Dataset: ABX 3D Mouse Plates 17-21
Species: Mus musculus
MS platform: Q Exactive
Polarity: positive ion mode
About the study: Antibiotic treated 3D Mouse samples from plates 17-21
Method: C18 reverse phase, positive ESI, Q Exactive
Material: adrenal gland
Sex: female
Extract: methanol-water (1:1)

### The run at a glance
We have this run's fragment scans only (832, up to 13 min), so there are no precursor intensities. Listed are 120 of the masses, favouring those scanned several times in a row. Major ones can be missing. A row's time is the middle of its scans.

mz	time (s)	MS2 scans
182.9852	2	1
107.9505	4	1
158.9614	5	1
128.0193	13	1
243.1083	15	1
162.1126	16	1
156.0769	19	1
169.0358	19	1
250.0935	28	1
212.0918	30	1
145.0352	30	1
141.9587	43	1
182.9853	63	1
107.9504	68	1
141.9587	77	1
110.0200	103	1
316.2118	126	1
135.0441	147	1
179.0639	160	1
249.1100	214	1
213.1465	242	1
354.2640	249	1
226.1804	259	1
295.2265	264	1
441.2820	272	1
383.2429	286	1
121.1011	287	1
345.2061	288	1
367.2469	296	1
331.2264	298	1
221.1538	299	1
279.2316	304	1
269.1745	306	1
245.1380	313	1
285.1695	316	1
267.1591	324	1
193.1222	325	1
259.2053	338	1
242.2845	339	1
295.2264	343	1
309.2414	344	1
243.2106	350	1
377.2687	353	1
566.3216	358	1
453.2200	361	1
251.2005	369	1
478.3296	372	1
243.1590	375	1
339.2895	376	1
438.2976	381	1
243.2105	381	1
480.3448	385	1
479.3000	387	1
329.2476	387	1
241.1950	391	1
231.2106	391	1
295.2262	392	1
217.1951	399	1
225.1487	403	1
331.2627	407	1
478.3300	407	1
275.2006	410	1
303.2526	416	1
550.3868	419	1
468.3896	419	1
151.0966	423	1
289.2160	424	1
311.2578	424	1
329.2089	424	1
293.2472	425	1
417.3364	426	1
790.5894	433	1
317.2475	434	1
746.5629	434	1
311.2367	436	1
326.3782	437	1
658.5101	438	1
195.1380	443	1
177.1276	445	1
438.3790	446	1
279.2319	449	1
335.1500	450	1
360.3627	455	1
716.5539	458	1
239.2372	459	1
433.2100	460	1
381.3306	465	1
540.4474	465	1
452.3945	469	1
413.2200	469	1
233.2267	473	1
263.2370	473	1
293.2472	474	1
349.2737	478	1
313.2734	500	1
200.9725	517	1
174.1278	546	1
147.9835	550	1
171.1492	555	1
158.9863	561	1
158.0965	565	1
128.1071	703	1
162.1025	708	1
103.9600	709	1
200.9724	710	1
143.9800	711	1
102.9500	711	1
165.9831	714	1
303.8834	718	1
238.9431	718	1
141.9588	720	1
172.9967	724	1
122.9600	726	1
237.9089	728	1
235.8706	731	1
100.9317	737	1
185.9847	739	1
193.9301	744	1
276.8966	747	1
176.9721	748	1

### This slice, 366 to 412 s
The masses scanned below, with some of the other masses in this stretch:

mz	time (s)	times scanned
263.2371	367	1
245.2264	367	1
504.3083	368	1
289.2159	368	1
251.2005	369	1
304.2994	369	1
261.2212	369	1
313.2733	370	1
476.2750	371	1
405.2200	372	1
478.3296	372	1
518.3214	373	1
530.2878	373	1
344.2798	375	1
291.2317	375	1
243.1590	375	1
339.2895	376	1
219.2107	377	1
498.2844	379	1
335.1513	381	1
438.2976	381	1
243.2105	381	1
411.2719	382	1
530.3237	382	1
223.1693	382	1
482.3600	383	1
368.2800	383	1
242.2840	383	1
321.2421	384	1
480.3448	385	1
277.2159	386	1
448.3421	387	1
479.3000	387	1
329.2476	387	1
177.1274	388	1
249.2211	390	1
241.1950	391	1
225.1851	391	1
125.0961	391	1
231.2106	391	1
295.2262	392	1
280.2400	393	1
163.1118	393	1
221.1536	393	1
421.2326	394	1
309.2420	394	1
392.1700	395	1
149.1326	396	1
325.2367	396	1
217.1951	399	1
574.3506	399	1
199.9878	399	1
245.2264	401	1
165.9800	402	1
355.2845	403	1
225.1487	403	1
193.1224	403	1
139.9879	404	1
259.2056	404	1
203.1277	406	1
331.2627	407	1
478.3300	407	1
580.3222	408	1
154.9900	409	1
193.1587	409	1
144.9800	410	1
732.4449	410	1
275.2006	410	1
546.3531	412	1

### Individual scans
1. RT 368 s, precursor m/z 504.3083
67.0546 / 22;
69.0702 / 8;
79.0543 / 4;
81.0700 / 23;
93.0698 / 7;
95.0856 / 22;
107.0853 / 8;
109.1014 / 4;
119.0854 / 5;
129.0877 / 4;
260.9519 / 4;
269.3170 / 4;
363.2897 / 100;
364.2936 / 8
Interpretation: Level 3: LPE 20:3 | C25H46NO7P | [M+H]+.
Peak assignments: 363.2897 C23H39O3+; 119.0854 C9H11+; 107.0853 C8H11+; 95.0856 C7H11+; 93.0698 C7H9+; 81.0700 C6H9+; 69.0702 C5H9+; 67.0546 C5H7+

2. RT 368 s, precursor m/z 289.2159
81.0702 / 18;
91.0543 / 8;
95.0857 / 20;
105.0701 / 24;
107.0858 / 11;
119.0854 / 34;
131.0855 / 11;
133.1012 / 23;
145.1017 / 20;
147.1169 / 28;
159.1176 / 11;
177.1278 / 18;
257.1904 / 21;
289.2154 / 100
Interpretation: The ion is C19H29O2+.
Peak assignments: 289.2154 precursor; 257.1904 C18H25O+ (CH4O lost); 177.1278 C12H17O+; 159.1176 C12H15+; 147.1169 C11H15+; 145.1017 C11H13+; 133.1012 C10H13+; 131.0855 C10H11+; 119.0854 C9H11+; 107.0858 C8H11+; 105.0701 C8H9+; 95.0857 C7H11+; 91.0543 C7H7+; 81.0702 C6H9+

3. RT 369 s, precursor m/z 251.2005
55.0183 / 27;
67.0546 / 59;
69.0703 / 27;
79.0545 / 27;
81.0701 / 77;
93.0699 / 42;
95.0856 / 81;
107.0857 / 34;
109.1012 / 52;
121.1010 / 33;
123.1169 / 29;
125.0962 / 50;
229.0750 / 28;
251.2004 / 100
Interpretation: The ion is C16H27O2+.
Peak assignments: 251.2004 precursor; 125.0962 C8H13O+; 123.1169 C9H15+; 121.1010 C9H13+; 109.1012 C8H13+; 107.0857 C8H11+; 95.0856 C7H11+; 93.0699 C7H9+; 81.0701 C6H9+; 79.0545 C6H7+; 69.0703 C5H9+; 67.0546 C5H7+; 55.0183 C3H3O+

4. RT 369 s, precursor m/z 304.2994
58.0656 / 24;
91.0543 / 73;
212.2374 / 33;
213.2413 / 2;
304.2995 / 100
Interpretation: [M]+ of C21H38N: Benzododecinium, CCCCCCCCCCCC[N+](C)(C)Cc1ccccc1, or an isomer much like it. Likely class: Benzene and substituted derivatives.
Peak assignments: 304.2995 precursor; 212.2374 C14H30N+ (C7H8 lost); 91.0543 C7H7+; 58.0656 C3H8N+

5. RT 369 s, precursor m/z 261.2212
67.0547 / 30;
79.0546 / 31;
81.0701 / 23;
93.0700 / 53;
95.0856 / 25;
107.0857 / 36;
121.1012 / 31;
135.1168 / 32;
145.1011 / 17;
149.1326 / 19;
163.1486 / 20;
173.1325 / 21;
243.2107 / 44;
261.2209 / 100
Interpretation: The ion is C18H29O+.
Peak assignments: 261.2209 precursor; 243.2107 C18H27+ (H2O lost); 173.1325 C13H17+ (C5H12O lost); 163.1486 C12H19+ (C6H10O lost); 149.1326 C11H17+; 145.1011 C11H13+; 135.1168 C10H15+; 121.1012 C9H13+; 107.0857 C8H11+; 95.0856 C7H11+; 93.0700 C7H9+; 81.0701 C6H9+; 79.0546 C6H7+; 67.0547 C5H7+

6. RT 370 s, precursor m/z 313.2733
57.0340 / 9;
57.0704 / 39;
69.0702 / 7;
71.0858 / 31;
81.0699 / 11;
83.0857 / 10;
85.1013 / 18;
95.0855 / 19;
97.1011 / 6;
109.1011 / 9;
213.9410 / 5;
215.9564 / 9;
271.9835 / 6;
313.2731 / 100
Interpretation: The ion is C19H37O3+. Likely class: Glycerolipids.
Peak assignments: 313.2731 precursor; 109.1011 C8H13+; 97.1011 C7H13+; 95.0855 C7H11+; 85.1013 C6H13+; 83.0857 C6H11+; 81.0699 C6H9+; 71.0858 C5H11+; 69.0702 C5H9+; 57.0704 C4H9+; 57.0340 C3H5O+

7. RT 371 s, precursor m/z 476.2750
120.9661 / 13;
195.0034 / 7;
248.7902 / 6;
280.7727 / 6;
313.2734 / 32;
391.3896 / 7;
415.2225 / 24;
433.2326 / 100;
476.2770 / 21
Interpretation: [M+Na]+ of LPE 16:0, C21H44NO7P; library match, given at the level the spectrum supports. Belongs to lysophosphatidylethanolamine.
Peak assignments: 476.2770 precursor; 433.2326 C19H39NaO7P+ (C2H5N lost); 415.2225 C19H37NaO6P+ (C2H7NO lost); 313.2734 C19H37O3+; 195.0034 C3H9NaO6P+

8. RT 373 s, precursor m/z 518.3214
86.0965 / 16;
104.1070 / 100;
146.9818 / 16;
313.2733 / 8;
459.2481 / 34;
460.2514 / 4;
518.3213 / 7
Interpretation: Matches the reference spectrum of LPC 16:0: C24H50NO7P, ion [M+Na]+. Belongs to lysophosphatidylcholine.
Peak assignments: 518.3213 precursor; 459.2481 C21H41NaO7P+ (C3H9N lost); 313.2733 C19H37O3+; 146.9818 C2H5NaO4P+; 104.1070 C5H14NO+; 86.0965 C5H12N+

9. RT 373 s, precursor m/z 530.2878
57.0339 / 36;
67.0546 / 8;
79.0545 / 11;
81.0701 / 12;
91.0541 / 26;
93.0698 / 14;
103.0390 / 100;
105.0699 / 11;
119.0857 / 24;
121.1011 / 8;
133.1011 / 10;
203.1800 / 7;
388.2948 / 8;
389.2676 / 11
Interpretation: The ion is C26H45NO8P+. Likely class: Glycerophospholipids.
Peak assignments: 389.2676 C24H37O4+; 203.1800 C15H23+; 133.1011 C10H13+; 121.1011 C9H13+; 119.0857 C9H11+; 105.0699 C8H9+; 103.0390 C4H7O3+; 93.0698 C7H9+; 91.0541 C7H7+; 81.0701 C6H9+; 79.0545 C6H7+; 67.0546 C5H7+; 57.0339 C3H5O+

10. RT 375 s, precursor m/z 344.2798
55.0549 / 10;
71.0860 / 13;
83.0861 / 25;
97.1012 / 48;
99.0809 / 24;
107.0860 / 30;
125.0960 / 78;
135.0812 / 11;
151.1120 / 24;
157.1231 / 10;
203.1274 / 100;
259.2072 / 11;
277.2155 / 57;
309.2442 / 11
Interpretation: The ion is C19H38NO4+. Likely class: Fatty Acyls.
Peak assignments: 277.2155 C18H29O2+; 203.1274 C10H19O4+; 157.1231 C9H17O2+; 151.1120 C10H15O+; 135.0812 C9H11O+; 125.0960 C8H13O+; 107.0860 C8H11+; 99.0809 C6H11O+; 97.1012 C7H13+; 83.0861 C6H11+; 71.0860 C5H11+; 55.0549 C4H7+

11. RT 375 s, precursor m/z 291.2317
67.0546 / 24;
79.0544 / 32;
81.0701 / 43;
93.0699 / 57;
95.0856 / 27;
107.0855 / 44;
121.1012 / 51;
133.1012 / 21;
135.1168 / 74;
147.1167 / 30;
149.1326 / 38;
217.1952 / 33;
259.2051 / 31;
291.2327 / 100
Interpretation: The ion is C19H31O2+. Likely class: Fatty Acyls.
Peak assignments: 291.2327 precursor; 259.2051 C18H27O+ (CH4O lost); 217.1952 C16H25+ (C3H6O2 lost); 149.1326 C11H17+; 147.1167 C11H15+; 135.1168 C10H15+; 133.1012 C10H13+; 121.1012 C9H13+; 107.0855 C8H11+; 95.0856 C7H11+; 93.0699 C7H9+; 81.0701 C6H9+; 79.0544 C6H7+; 67.0546 C5H7+

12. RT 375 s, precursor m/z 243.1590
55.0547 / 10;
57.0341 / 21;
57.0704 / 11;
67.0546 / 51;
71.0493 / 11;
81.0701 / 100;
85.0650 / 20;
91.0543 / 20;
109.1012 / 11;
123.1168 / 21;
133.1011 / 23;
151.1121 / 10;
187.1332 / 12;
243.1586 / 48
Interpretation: The ion is C13H23O4+.
Ranked candidates for C13H22O4 [M+H]+: O=C(CCCCCCCC1CO1)OCC1CO1 (in silico) 8%; none of these 92%
Peak assignments: 243.1586 precursor; 187.1332 C10H19O3+ (C3H4O lost); 151.1121 C10H15O+ (C3H8O3 lost); 133.1011 C10H13+; 123.1168 C9H15+; 109.1012 C8H13+; 91.0543 C7H7+; 85.0650 C5H9O+; 81.0701 C6H9+; 71.0493 C4H7O+; 67.0546 C5H7+; 57.0704 C4H9+; 57.0341 C3H5O+; 55.0547 C4H7+

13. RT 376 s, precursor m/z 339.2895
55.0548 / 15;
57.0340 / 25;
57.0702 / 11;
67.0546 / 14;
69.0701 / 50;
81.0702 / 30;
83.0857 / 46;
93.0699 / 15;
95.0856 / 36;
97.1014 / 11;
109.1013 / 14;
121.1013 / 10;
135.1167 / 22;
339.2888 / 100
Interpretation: C21H39O3+; most likely C21H40O4 as [M+H-H2O]+. No structure assigned. Likely class: Glycerolipids.
Peak assignments: 339.2888 precursor; 135.1167 C10H15+; 121.1013 C9H13+; 109.1013 C8H13+; 97.1014 C7H13+; 95.0856 C7H11+; 93.0699 C7H9+; 83.0857 C6H11+; 81.0702 C6H9+; 69.0701 C5H9+; 67.0546 C5H7+; 57.0702 C4H9+; 57.0340 C3H5O+; 55.0548 C4H7+

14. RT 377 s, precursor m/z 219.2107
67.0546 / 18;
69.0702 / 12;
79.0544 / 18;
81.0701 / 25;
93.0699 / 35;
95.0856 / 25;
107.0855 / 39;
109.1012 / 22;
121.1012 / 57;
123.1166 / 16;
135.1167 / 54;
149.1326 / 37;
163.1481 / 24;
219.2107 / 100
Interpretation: The ion is C16H27+.
Peak assignments: 219.2107 precursor; 163.1481 C12H19+ (C4H8 lost); 149.1326 C11H17+ (C5H10 lost); 135.1167 C10H15+ (C6H12 lost); 123.1166 C9H15+ (C7H12 lost); 121.1012 C9H13+ (C7H14 lost); 109.1012 C8H13+; 107.0855 C8H11+; 95.0856 C7H11+; 93.0699 C7H9+; 81.0701 C6H9+; 79.0544 C6H7+; 69.0702 C5H9+; 67.0546 C5H7+

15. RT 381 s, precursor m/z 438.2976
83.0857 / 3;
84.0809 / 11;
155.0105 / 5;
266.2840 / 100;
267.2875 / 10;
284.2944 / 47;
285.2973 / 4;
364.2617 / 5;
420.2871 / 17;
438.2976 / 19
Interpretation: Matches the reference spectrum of LPE O-16:1: C21H44NO6P, ion [M+H]+. Double-bond position and branching are not determined.
Peak assignments: 438.2976 precursor; 420.2871 C21H43NO5P+ (H2O lost); 364.2617 C18H39NO4P+ (C3H6O2 lost); 284.2944 C18H38NO+; 266.2840 C18H36N+; 155.0105 C3H8O5P+; 84.0809 C5H10N+; 83.0857 C6H11+

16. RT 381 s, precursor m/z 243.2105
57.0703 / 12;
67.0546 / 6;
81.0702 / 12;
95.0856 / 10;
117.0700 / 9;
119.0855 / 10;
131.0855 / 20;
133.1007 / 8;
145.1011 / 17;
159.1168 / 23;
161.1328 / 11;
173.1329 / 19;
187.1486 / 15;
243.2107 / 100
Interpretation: The ion is C18H27+.
Ranked candidates for C18H28O [M+H-H2O]+: CCC=CCC=CCC=CC=CC(O)CC=CCC (in silico) 4%; CCC=CCC=CC=CC(O)CC=CCC=CCC (in silico) 3%; CCC=CCC=CCC=CCC=CC=CC(O)CC (in silico) 3%; none of these 90%
Peak assignments: 243.2107 precursor; 187.1486 C14H19+ (C4H8 lost); 173.1329 C13H17+ (C5H10 lost); 161.1328 C12H17+ (C6H10 lost); 159.1168 C12H15+ (C6H12 lost); 145.1011 C11H13+ (C7H14 lost); 133.1007 C10H13+; 131.0855 C10H11+; 119.0855 C9H11+; 117.0700 C9H9+; 95.0856 C7H11+; 81.0702 C6H9+; 67.0546 C5H7+; 57.0703 C4H9+

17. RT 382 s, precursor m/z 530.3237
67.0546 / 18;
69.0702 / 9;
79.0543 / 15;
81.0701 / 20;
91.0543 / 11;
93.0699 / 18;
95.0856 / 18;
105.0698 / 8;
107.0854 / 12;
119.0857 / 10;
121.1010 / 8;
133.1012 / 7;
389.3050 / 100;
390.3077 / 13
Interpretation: Level 3: LPE 22:4 | C27H48NO7P | [M+H]+.
Peak assignments: 389.3050 C25H41O3+; 133.1012 C10H13+; 121.1010 C9H13+; 119.0857 C9H11+; 107.0854 C8H11+; 105.0698 C8H9+; 95.0856 C7H11+; 93.0699 C7H9+; 91.0543 C7H7+; 81.0701 C6H9+; 79.0543 C6H7+; 69.0702 C5H9+; 67.0546 C5H7+

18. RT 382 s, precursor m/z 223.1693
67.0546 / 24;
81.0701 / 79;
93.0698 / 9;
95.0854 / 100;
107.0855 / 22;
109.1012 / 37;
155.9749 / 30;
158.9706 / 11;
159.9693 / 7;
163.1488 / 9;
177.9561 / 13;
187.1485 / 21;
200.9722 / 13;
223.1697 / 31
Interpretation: The ion is C14H23O2+.
Peak assignments: 223.1697 precursor; 187.1485 C14H19+ (2 H2O lost); 163.1488 C12H19+ (C2H4O2 lost); 109.1012 C8H13+; 107.0855 C8H11+; 95.0854 C7H11+; 93.0698 C7H9+; 81.0701 C6H9+; 67.0546 C5H7+

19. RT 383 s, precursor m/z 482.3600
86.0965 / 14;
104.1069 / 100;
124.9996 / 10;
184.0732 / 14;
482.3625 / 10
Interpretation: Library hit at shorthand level: LPC O-16:0 | C24H52NO6P | [M+H]+. Belongs to ether lysophosphatidylcholine.
Peak assignments: 482.3625 precursor; 184.0732 C5H15NO4P+; 124.9996 C2H6O4P+; 104.1069 C5H14NO+; 86.0965 C5H12N+

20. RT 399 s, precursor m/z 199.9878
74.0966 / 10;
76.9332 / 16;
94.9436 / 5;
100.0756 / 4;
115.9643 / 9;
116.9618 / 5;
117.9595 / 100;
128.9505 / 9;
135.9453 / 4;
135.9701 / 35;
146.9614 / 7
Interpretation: Likely inorganic or metal-containing ion.

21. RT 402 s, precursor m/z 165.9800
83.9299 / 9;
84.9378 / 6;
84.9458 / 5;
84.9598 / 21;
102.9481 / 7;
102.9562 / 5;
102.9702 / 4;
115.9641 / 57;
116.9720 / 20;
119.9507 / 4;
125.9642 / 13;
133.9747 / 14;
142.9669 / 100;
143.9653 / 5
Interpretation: Likely inorganic or metal-containing ion.

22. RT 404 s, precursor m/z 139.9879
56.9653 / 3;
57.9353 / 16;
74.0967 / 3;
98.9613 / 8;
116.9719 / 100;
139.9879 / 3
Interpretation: Likely inorganic or metal-containing ion. This scan alone may not settle the call.

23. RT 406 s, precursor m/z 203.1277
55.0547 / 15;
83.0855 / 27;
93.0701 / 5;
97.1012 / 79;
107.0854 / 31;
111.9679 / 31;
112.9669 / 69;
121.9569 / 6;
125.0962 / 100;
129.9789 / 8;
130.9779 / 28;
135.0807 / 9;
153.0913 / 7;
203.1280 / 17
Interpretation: [M+H]+ of C10H18O4; best candidate, uncertain: COC(=O)CCCCCCCC(=O)O.
Ranked candidates for C10H18O4 [M+H]+: COC(=O)CCCCCCCC(=O)O 57%; Sebacic acid, O=C(O)CCCCCCCCC(=O)O 16%; none of these 27%
Peak assignments: 203.1280 precursor; 153.0913 C9H13O2+; 135.0807 C9H11O+; 125.0962 C8H13O+ (C2H6O3 lost); 107.0854 C8H11+; 97.1012 C7H13+; 93.0701 C7H9+; 83.0855 C6H11+; 55.0547 C4H7+

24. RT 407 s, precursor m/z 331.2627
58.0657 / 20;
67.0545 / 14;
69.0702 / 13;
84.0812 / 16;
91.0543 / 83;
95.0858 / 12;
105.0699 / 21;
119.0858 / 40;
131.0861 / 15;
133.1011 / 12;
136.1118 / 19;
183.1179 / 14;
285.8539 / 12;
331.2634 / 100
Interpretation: Fragments with one fitting formula: 133.1011 C10H13+, 131.0861 C10H11+, 119.0858 C9H11+, 105.0699 C8H9+, 95.0858 C7H11+, 91.0543 C7H7+, 84.0812 C5H10N+, 69.0702 C5H9+, 67.0545 C5H7+, 58.0657 C3H8N+. Commonly read as 91.0543 (benzyl or tropylium), 84.0812 (lysine or pipecolate immonium), though other structures fit.

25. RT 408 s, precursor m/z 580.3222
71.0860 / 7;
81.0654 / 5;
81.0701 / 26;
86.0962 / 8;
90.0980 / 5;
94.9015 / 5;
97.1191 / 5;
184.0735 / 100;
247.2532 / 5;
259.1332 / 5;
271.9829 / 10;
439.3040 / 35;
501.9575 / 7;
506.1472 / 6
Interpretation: Tentative composition C27H51NO10P+. Likely class: Glycerophospholipids. This scan alone may not settle the call.
Peak assignments: 439.3040 C25H43O6+; 259.1332 C16H19O3+; 184.0735 C5H15NO4P+; 86.0962 C5H12N+; 81.0701 C6H9+; 71.0860 C5H11+

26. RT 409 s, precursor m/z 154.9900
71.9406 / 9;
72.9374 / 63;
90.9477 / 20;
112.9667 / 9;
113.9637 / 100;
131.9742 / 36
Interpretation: Likely inorganic or metal-containing ion.

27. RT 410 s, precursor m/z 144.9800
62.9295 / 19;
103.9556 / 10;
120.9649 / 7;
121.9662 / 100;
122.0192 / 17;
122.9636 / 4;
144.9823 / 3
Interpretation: Likely inorganic or metal-containing ion.

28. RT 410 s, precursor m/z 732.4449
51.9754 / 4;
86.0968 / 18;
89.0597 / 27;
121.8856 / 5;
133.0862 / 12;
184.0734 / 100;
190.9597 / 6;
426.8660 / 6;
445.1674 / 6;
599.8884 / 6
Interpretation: Fragments with one fitting formula: 133.0862 C6H13O3+, 89.0597 C4H9O2+, 86.0968 C5H12N+. Commonly read as 89.0597 (polyethylene glycol unit), though other structures fit.

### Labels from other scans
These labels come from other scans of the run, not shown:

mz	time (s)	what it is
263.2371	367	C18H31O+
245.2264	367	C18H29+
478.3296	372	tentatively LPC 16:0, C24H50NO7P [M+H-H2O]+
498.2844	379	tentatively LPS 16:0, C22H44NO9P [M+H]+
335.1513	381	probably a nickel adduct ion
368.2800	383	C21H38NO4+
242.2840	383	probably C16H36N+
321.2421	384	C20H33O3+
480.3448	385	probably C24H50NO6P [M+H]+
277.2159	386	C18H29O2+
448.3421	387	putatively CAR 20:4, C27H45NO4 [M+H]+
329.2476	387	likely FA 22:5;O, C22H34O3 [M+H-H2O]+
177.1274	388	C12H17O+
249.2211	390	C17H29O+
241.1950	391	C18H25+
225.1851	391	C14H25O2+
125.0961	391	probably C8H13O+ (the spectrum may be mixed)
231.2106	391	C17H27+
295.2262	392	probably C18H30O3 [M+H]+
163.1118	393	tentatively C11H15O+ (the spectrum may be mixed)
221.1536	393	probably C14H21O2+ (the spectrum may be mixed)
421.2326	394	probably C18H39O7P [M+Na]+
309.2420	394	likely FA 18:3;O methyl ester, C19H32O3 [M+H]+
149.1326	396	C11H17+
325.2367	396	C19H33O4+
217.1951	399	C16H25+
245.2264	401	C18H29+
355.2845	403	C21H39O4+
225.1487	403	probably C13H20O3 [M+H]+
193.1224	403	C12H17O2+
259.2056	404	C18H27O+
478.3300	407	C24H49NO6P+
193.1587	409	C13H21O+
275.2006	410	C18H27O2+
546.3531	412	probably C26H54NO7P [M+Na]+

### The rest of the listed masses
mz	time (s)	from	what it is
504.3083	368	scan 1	LPE 20:3, C25H46NO7P [M+H]+
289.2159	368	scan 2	C19H29O2+
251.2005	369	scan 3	C16H27O2+
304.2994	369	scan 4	Benzododecinium or an isomer, C21H38N [M]+, usually a lab contaminant
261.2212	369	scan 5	C18H29O+
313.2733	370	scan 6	C19H37O3+
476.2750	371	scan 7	putatively LPE 16:0, C21H44NO7P [M+Na]+
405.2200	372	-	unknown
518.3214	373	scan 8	putatively LPC 16:0, C24H50NO7P [M+Na]+
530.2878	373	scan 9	C26H45NO8P+
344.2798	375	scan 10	C19H38NO4+
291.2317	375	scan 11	C19H31O2+
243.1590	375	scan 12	C13H23O4+
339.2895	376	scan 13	probably C21H40O4 [M+H-H2O]+
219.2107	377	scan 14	C16H27+
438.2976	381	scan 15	putatively LPE O-16:1, C21H44NO6P [M+H]+
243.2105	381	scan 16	C18H27+
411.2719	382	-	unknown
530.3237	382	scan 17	LPE 22:4, C27H48NO7P [M+H]+
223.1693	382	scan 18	C14H23O2+
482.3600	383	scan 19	putatively LPC O-16:0, C24H52NO6P [M+H]+
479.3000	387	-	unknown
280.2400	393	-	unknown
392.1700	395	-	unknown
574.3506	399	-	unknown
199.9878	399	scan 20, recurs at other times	probably an inorganic or metal-containing ion (perhaps background, or a peak's tail)
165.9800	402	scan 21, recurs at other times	probably an inorganic or metal-containing ion (perhaps background, or a peak's tail)
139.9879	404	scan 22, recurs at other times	probably an inorganic or metal-containing ion (perhaps background, or a peak's tail)
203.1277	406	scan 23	tentatively COC(=O)CCCCCCCC(=O)O, C10H18O4 [M+H]+
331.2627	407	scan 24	unknown
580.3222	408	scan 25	tentatively C27H51NO10P+
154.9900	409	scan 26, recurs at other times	probably an inorganic or metal-containing ion (perhaps background, or a peak's tail)
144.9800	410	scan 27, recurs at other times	probably an inorganic or metal-containing ion (perhaps background, or a peak's tail)
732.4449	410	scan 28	unknown